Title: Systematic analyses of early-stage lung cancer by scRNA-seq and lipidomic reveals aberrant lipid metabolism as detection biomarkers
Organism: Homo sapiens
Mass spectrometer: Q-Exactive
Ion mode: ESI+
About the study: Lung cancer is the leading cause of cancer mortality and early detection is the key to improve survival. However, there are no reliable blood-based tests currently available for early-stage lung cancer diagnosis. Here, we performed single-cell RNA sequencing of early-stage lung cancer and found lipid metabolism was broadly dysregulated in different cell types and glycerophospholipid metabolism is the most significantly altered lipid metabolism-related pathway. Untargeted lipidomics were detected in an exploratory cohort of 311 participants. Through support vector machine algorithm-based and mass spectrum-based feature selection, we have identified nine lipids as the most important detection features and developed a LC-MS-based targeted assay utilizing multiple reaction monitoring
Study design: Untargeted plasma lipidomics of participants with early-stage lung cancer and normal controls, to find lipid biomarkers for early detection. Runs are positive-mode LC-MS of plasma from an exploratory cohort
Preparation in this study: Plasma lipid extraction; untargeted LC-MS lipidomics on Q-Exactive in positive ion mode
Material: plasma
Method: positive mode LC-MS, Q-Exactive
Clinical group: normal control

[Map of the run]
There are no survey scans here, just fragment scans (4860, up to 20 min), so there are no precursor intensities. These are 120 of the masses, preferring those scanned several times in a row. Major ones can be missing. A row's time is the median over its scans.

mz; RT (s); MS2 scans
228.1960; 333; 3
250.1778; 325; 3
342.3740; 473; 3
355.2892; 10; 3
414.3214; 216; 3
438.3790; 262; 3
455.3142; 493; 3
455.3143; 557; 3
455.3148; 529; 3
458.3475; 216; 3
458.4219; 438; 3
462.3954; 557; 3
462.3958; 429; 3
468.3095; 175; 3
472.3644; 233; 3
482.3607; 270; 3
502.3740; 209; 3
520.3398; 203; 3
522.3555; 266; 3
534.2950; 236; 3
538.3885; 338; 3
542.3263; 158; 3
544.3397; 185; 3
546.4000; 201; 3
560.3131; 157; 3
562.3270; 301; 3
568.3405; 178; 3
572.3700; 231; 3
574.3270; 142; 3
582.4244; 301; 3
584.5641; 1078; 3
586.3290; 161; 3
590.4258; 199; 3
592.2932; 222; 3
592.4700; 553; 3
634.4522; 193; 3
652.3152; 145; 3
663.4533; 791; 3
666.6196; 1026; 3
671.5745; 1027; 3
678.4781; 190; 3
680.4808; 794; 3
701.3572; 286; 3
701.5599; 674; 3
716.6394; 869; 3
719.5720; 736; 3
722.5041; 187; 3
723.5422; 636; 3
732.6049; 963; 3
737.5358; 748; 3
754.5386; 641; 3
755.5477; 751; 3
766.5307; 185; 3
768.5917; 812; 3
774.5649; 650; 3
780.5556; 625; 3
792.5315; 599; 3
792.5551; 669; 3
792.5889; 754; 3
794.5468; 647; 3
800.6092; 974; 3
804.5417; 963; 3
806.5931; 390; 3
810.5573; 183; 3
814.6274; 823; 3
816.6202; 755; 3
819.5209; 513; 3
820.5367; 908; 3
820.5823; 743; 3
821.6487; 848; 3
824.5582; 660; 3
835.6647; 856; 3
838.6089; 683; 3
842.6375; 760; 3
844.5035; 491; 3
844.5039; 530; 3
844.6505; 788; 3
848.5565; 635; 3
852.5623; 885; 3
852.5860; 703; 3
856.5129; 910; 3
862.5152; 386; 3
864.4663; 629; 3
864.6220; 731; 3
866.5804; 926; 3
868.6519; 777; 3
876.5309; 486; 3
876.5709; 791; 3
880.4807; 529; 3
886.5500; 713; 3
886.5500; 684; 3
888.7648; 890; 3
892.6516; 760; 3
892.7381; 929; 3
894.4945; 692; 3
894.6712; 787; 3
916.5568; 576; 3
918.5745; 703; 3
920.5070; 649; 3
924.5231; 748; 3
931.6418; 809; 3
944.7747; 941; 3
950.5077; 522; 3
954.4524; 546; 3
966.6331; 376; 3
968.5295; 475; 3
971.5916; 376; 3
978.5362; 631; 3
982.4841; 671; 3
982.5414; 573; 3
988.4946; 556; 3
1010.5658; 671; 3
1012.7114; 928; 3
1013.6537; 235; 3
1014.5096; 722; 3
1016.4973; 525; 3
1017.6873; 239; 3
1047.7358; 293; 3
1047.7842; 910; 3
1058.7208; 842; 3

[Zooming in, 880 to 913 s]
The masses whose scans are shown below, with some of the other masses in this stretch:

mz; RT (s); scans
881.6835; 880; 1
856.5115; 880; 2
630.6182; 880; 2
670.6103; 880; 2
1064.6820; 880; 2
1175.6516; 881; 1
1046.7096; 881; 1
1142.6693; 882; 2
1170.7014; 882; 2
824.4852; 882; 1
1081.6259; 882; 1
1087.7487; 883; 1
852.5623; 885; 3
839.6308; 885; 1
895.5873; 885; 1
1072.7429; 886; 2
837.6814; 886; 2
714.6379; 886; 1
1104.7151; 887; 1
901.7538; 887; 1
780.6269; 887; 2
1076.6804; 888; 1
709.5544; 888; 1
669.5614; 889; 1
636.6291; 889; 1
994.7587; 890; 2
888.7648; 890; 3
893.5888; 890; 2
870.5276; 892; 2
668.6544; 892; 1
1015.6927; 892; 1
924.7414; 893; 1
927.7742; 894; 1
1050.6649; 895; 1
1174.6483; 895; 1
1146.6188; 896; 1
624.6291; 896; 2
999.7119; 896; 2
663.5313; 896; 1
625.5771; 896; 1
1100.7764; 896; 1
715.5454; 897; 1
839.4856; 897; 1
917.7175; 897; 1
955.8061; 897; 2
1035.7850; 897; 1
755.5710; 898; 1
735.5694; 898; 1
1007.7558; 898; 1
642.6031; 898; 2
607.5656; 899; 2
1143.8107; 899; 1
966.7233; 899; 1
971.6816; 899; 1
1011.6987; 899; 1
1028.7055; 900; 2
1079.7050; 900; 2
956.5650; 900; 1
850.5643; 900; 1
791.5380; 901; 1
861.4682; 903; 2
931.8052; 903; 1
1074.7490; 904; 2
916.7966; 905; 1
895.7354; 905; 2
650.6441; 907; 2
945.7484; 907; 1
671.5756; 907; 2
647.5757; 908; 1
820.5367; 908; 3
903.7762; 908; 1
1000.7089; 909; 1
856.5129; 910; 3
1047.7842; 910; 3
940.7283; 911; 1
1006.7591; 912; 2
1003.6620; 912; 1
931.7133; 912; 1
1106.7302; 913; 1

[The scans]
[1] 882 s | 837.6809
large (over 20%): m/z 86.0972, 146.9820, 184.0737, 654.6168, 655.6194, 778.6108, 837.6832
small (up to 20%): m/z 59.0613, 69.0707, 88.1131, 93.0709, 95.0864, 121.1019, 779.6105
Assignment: C47H95N2NaO6P+; most likely C47H95N2O6P as [M+Na]+. No structure assigned. Class: Sphingolipids.
Annotated peaks: 59.0613 = C2H7N2+; 69.0707 = C5H9+; 86.0972 = C5H12N+; 88.1131 = C5H14N+; 93.0709 = C7H9+; 95.0864 = C7H11+; 121.1019 = C9H13+; 778.6108 = C44H86NNaO6P+; 779.6105 = C43H85N2NaO6P+; 837.6832 = C47H95N2NaO6P+ precursor

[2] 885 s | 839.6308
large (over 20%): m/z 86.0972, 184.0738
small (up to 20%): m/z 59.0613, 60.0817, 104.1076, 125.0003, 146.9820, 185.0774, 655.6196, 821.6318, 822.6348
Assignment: Small ions: 104.1076 C5H14NO+, 86.0972 C5H12N+, 59.0613 C2H7N2+.

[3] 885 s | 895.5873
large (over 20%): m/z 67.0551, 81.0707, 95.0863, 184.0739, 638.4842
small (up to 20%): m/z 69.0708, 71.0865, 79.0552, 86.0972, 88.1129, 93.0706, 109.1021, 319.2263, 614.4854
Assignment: Small ions: 109.1021 C8H13+, 95.0863 C7H11+, 93.0706 C7H9+, 88.1129 C5H14N+, 86.0972 C5H12N+, 81.0707 C6H9+, 79.0552 C6H7+, 71.0865 C5H11+, 69.0708 C5H9+, 67.0551 C5H7+.

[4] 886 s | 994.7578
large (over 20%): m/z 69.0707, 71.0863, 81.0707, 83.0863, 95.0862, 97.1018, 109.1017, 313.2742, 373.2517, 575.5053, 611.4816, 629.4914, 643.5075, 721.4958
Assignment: Small ions: 109.1017 C8H13+, 97.1018 C7H13+, 95.0862 C7H11+, 83.0863 C6H11+, 81.0707 C6H9+, 71.0863 C5H11+, 69.0707 C5H9+.

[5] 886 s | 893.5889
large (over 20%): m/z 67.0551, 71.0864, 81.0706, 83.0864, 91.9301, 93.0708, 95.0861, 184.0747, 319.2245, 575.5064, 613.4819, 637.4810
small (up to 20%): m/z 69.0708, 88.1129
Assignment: Small ions: 95.0861 C7H11+, 93.0708 C7H9+, 88.1129 C5H14N+, 83.0864 C6H11+, 81.0706 C6H9+, 71.0864 C5H11+, 69.0708 C5H9+, 67.0551 C5H7+.

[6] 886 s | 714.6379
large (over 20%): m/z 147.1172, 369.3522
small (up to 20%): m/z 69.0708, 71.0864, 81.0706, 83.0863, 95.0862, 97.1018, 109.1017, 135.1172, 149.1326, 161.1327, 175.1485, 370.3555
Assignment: Tentative composition C46H84NO4+.
Annotated peaks: 69.0708 = C5H9+; 71.0864 = C5H11+; 81.0706 = C6H9+; 83.0863 = C6H11+; 95.0862 = C7H11+; 97.1018 = C7H13+; 109.1017 = C8H13+; 135.1172 = C10H15+; 147.1172 = C11H15+; 149.1326 = C11H17+; 161.1327 = C12H17+; 175.1485 = C13H19+; 369.3522 = C27H45+

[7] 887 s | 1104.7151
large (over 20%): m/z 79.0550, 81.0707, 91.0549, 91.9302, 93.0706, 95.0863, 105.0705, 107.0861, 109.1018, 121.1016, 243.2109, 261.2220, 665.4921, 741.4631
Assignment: Small ions: 109.1018 C8H13+, 107.0861 C8H11+, 105.0705 C8H9+, 95.0863 C7H11+, 93.0706 C7H9+, 91.0549 C7H7+, 81.0707 C6H9+, 79.0550 C6H7+. Possible markers: 91.0549 (benzyl or tropylium).

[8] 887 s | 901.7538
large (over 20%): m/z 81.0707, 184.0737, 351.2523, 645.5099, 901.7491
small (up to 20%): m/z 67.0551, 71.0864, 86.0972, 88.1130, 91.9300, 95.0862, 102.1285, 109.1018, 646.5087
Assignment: Small ions: 109.1018 C8H13+, 102.1285 C6H16N+, 95.0862 C7H11+, 88.1130 C5H14N+, 86.0972 C5H12N+, 81.0707 C6H9+, 71.0864 C5H11+, 67.0551 C5H7+.

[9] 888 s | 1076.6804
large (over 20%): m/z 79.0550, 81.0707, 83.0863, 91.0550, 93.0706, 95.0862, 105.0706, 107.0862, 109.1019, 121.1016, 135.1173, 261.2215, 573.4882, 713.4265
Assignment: Small ions: 109.1019 C8H13+, 107.0862 C8H11+, 105.0706 C8H9+, 95.0862 C7H11+, 93.0706 C7H9+, 91.0550 C7H7+, 83.0863 C6H11+, 81.0707 C6H9+, 79.0550 C6H7+. Possible markers: 91.0550 (benzyl or tropylium).

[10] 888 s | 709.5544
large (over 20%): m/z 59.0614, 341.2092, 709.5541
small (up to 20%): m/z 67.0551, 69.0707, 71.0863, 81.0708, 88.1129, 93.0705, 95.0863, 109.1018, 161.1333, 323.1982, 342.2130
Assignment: Small ions: 161.1333 C12H17+, 109.1018 C8H13+, 95.0863 C7H11+, 93.0705 C7H9+, 88.1129 C5H14N+, 81.0708 C6H9+, 71.0863 C5H11+, 69.0707 C5H9+, 59.0614 C2H7N2+.

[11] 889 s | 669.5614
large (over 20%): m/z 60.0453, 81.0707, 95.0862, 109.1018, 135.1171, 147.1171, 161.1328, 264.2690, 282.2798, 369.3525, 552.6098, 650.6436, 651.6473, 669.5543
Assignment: Ion formula C42H78KO3+; adduct and structure open. Another ion of the same compound would help confirm this.
Annotated peaks: 81.0707 = C6H9+; 95.0862 = C7H11+; 109.1018 = C8H13+; 135.1171 = C10H15+; 147.1171 = C11H15+; 161.1328 = C12H17+; 369.3525 = C27H45+; 669.5543 = C42H78KO3+ precursor

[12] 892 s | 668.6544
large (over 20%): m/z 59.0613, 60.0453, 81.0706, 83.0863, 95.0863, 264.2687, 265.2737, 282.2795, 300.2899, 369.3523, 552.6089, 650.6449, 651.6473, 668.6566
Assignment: C42H86NO4+; most likely C42H85NO4 as [M+H]+. No structure assigned. Class: Sphingolipids.
Annotated peaks: 60.0453 = C2H6NO+; 81.0706 = C6H9+; 83.0863 = C6H11+; 95.0863 = C7H11+; 264.2687 = C18H34N+; 282.2795 = C18H36NO+; 300.2899 = C18H38NO2+; 552.6089 = C37H78NO+; 650.6449 = C42H84NO3+; 668.6566 = C42H86NO4+ precursor

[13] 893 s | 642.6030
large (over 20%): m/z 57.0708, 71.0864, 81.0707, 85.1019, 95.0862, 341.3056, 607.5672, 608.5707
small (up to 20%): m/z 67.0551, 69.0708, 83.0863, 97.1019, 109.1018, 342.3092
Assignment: DG 18:0_18:0, C39H76O5, [M+NH4]+; diacylglycerol by its class-specific fragments. Branching and the place of the chain on the backbone are not determined.
Annotated peaks: 57.0708 = C4H9+; 67.0551 = C5H7+; 69.0708 = C5H9+; 71.0864 = C5H11+; 81.0707 = C6H9+; 83.0863 = C6H11+; 85.1019 = C6H13+; 95.0862 = C7H11+; 97.1019 = C7H13+; 109.1018 = C8H13+; 341.3056 = C21H41O3+; 607.5672 = C39H75O4+

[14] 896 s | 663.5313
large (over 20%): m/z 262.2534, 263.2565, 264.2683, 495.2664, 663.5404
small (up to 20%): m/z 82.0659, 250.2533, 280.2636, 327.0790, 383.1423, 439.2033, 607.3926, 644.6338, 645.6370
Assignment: Appears at about the same time as scan 13, and together they fit one molecule, C39H76O5, as [M+NH4]+ there and [M+K]+ here. That would make the ion C39H76KO5+.

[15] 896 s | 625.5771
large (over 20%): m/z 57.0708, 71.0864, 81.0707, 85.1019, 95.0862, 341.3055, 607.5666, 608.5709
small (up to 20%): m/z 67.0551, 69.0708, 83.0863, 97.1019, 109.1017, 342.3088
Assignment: Appears at about the same time as scan 13, and together they fit one molecule, C39H76O5, as [M+NH4]+ there and [M+H]+ here. The ion is then C39H77O5+.
Annotated peaks: 57.0708 = C4H9+; 67.0551 = C5H7+; 69.0708 = C5H9+; 71.0864 = C5H11+; 81.0707 = C6H9+; 83.0863 = C6H11+; 85.1019 = C6H13+; 95.0862 = C7H11+; 97.1019 = C7H13+; 109.1017 = C8H13+; 341.3055 = C21H41O3+; 607.5666 = C39H75O4+

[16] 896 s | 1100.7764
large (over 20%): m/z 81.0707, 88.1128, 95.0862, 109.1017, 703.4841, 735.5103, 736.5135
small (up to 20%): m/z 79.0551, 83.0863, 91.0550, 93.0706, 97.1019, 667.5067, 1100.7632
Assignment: Small ions: 109.1017 C8H13+, 97.1019 C7H13+, 95.0862 C7H11+, 93.0706 C7H9+, 91.0550 C7H7+, 88.1128 C5H14N+, 83.0863 C6H11+, 81.0707 C6H9+, 79.0551 C6H7+.

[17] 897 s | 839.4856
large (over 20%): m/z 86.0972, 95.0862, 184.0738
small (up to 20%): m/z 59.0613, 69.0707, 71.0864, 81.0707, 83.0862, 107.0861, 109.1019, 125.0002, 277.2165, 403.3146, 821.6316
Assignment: Small ions: 109.1019 C8H13+, 107.0861 C8H11+, 95.0862 C7H11+, 86.0972 C5H12N+, 83.0862 C6H11+, 81.0707 C6H9+, 71.0864 C5H11+, 69.0707 C5H9+, 59.0613 C2H7N2+.

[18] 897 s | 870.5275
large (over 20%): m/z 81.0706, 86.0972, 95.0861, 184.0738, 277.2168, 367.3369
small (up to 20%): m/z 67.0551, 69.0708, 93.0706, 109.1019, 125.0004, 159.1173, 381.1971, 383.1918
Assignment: Tentative composition C47H78NNaO10P+. Another ion of the same compound would help confirm this.
Annotated peaks: 67.0551 = C5H7+; 69.0708 = C5H9+; 81.0706 = C6H9+; 86.0972 = C5H12N+; 93.0706 = C7H9+; 95.0861 = C7H11+; 109.1019 = C8H13+; 159.1173 = C12H15+

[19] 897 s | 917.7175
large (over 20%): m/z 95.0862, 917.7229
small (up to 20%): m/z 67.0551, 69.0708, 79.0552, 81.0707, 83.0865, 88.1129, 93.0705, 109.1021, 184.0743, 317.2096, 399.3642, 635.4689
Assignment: Small ions: 109.1021 C8H13+, 95.0862 C7H11+, 93.0705 C7H9+, 88.1129 C5H14N+, 83.0865 C6H11+, 81.0707 C6H9+, 79.0552 C6H7+, 69.0708 C5H9+, 67.0551 C5H7+.

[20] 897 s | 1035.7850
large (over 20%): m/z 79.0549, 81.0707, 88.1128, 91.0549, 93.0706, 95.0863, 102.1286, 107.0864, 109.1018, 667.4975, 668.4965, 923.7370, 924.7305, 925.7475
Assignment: Small ions: 109.1018 C8H13+, 107.0864 C8H11+, 102.1286 C6H16N+, 95.0863 C7H11+, 93.0706 C7H9+, 91.0549 C7H7+, 88.1128 C5H14N+, 81.0707 C6H9+, 79.0549 C6H7+. Possible markers: 91.0549 (benzyl or tropylium).

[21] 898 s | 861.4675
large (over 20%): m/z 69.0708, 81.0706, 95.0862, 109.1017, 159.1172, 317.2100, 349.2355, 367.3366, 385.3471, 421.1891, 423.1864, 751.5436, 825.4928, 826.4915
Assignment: Precursor loses HCl to 825.4928. Small ions: 109.1017 C8H13+, 95.0862 C7H11+, 81.0706 C6H9+, 69.0708 C5H9+.

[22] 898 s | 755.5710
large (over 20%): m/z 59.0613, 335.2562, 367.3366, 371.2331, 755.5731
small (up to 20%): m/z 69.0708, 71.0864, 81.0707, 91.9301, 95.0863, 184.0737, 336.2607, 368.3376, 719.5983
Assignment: Tentative composition C49H80KO3+. Another ion of the same compound would help confirm this.

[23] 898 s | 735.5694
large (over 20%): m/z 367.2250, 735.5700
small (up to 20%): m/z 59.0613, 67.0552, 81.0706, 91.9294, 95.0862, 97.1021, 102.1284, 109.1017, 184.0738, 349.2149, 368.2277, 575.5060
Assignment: Tentative composition C46H80KO4+. Another ion of the same compound would help confirm this.
Annotated peaks: 67.0552 = C5H7+; 81.0706 = C6H9+; 95.0862 = C7H11+; 97.1021 = C7H13+; 109.1017 = C8H13+; 349.2149 = C19H34KO3+; 367.2250 = C19H36KO4+; 575.5060 = C37H67O4+; 735.5700 = C46H80KO4+ precursor

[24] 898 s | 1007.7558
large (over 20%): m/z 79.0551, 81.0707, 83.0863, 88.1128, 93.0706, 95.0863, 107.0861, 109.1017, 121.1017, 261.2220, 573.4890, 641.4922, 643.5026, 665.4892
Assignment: Small ions: 121.1017 C9H13+, 109.1017 C8H13+, 107.0861 C8H11+, 95.0863 C7H11+, 93.0706 C7H9+, 88.1128 C5H14N+, 83.0863 C6H11+, 81.0707 C6H9+, 79.0551 C6H7+.

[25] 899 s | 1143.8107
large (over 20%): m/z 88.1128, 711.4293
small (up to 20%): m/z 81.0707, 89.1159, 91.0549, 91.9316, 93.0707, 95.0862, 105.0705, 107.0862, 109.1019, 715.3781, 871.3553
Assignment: Small ions: 95.0862 C7H11+, 93.0707 C7H9+, 91.0549 C7H7+, 88.1128 C5H14N+, 81.0707 C6H9+.

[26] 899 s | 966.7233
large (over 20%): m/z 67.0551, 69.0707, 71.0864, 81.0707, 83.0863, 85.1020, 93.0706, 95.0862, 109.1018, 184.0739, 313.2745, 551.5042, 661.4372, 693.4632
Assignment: Small ions: 109.1018 C8H13+, 95.0862 C7H11+, 93.0706 C7H9+, 85.1020 C6H13+, 83.0863 C6H11+, 81.0707 C6H9+, 71.0864 C5H11+, 69.0707 C5H9+, 67.0551 C5H7+.

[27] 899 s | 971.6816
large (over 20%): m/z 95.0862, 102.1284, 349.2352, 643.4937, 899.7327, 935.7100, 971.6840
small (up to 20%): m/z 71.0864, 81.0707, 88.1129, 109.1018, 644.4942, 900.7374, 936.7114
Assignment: Precursor loses HCl to 935.7100. Small ions: 109.1018 C8H13+, 102.1284 C6H16N+, 95.0862 C7H11+, 88.1129 C5H14N+, 81.0707 C6H9+, 71.0864 C5H11+.

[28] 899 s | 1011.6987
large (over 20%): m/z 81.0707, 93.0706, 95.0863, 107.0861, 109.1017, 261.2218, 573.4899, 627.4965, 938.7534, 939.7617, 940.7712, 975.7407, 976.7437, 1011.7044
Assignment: Small ions: 109.1017 C8H13+, 107.0861 C8H11+, 95.0863 C7H11+, 93.0706 C7H9+, 81.0707 C6H9+.

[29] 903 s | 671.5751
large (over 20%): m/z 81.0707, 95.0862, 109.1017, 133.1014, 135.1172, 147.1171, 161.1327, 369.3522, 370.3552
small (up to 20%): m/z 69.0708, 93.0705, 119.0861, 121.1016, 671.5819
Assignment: Ion formula C42H80KO3+; adduct and structure open. Another ion of the same compound would help confirm this.
Annotated peaks: 69.0708 = C5H9+; 81.0707 = C6H9+; 93.0705 = C7H9+; 95.0862 = C7H11+; 109.1017 = C8H13+; 119.0861 = C9H11+; 121.1016 = C9H13+; 133.1014 = C10H13+; 135.1172 = C10H15+; 147.1171 = C11H15+; 161.1327 = C12H17+; 369.3522 = C27H45+; 671.5819 = C42H80KO3+ precursor

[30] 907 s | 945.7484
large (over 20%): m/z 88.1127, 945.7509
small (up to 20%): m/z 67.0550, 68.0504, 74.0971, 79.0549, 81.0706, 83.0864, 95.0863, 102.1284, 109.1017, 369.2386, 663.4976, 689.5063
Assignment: Small ions: 109.1017 C8H13+, 102.1284 C6H16N+, 95.0863 C7H11+, 88.1127 C5H14N+, 83.0864 C6H11+, 81.0706 C6H9+, 79.0549 C6H7+, 74.0971 C4H12N+, 68.0504 C4H6N+, 67.0550 C5H7+.

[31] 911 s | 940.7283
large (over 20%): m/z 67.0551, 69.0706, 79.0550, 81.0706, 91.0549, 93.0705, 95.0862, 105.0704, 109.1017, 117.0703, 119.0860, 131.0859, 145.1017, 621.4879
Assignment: Small ions: 119.0860 C9H11+, 109.1017 C8H13+, 105.0704 C8H9+, 95.0862 C7H11+, 93.0705 C7H9+, 91.0549 C7H7+, 81.0706 C6H9+, 79.0550 C6H7+, 69.0706 C5H9+, 67.0551 C5H7+. Possible markers: 91.0549 (benzyl or tropylium).

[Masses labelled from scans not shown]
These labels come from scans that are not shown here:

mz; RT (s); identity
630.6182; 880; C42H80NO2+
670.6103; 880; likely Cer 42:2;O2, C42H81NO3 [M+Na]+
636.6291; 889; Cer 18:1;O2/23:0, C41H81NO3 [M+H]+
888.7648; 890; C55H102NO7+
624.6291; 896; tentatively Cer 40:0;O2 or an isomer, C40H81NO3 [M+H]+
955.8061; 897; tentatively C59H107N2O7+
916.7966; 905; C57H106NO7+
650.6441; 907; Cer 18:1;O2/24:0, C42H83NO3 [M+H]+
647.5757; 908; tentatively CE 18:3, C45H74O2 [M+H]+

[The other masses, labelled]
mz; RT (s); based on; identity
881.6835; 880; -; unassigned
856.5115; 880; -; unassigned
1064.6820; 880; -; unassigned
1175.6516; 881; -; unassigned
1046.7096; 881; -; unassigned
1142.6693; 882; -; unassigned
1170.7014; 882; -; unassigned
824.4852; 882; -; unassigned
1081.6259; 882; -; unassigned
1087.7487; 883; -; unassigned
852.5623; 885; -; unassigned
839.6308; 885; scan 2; unassigned
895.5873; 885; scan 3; unassigned
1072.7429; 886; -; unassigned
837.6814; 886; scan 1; probably C47H95N2O6P [M+Na]+
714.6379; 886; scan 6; tentatively C46H84NO4+
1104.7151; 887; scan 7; unassigned
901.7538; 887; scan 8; unassigned
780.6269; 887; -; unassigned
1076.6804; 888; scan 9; unassigned
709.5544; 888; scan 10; unassigned
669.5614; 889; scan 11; probably C42H78KO3+
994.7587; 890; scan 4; unassigned
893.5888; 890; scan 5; unassigned
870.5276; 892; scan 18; tentatively C47H78NNaO10P+
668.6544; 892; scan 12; probably C42H85NO4 [M+H]+
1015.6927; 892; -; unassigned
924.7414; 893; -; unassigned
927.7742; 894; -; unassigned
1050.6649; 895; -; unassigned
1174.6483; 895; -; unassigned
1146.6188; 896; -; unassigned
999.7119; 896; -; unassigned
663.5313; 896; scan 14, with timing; probably [M+K]+ of the molecule that gives 642.6031 (DG 18:0_18:0)
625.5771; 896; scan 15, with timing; probably [M+H]+ of the molecule that gives 642.6031 (DG 18:0_18:0)
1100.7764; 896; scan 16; unassigned
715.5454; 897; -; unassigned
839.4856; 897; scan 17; unassigned
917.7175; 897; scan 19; unassigned
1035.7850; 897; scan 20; unassigned
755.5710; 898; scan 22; tentatively C49H80KO3+
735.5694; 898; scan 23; tentatively C46H80KO4+
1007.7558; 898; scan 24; unassigned
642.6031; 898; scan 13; DG 18:0_18:0, C39H76O5 [M+NH4]+
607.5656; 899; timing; probably [M+H-H2O]+ of the molecule that gives 642.6031 (DG 18:0_18:0)
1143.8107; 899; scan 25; unassigned
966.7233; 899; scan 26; unassigned
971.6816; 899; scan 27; unassigned
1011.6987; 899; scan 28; unassigned
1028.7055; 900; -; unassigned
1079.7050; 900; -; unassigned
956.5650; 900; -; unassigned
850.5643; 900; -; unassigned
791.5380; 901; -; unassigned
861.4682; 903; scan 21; unassigned
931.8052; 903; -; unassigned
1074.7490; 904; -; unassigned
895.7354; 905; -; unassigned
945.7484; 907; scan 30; unassigned
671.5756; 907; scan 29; probably C42H80KO3+
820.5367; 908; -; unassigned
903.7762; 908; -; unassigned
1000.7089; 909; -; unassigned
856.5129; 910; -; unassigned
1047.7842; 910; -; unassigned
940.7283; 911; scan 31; unassigned
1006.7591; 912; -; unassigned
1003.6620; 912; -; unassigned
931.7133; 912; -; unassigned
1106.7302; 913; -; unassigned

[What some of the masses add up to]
- At 898 s, 4 masses probably come from one molecule, DG 18:0_18:0 (C39H76O5): 642.6031 [M+NH4]+, 625.5771 [M+H]+, 663.5313 [M+K]+ and 607.5656 [M+H-H2O]+.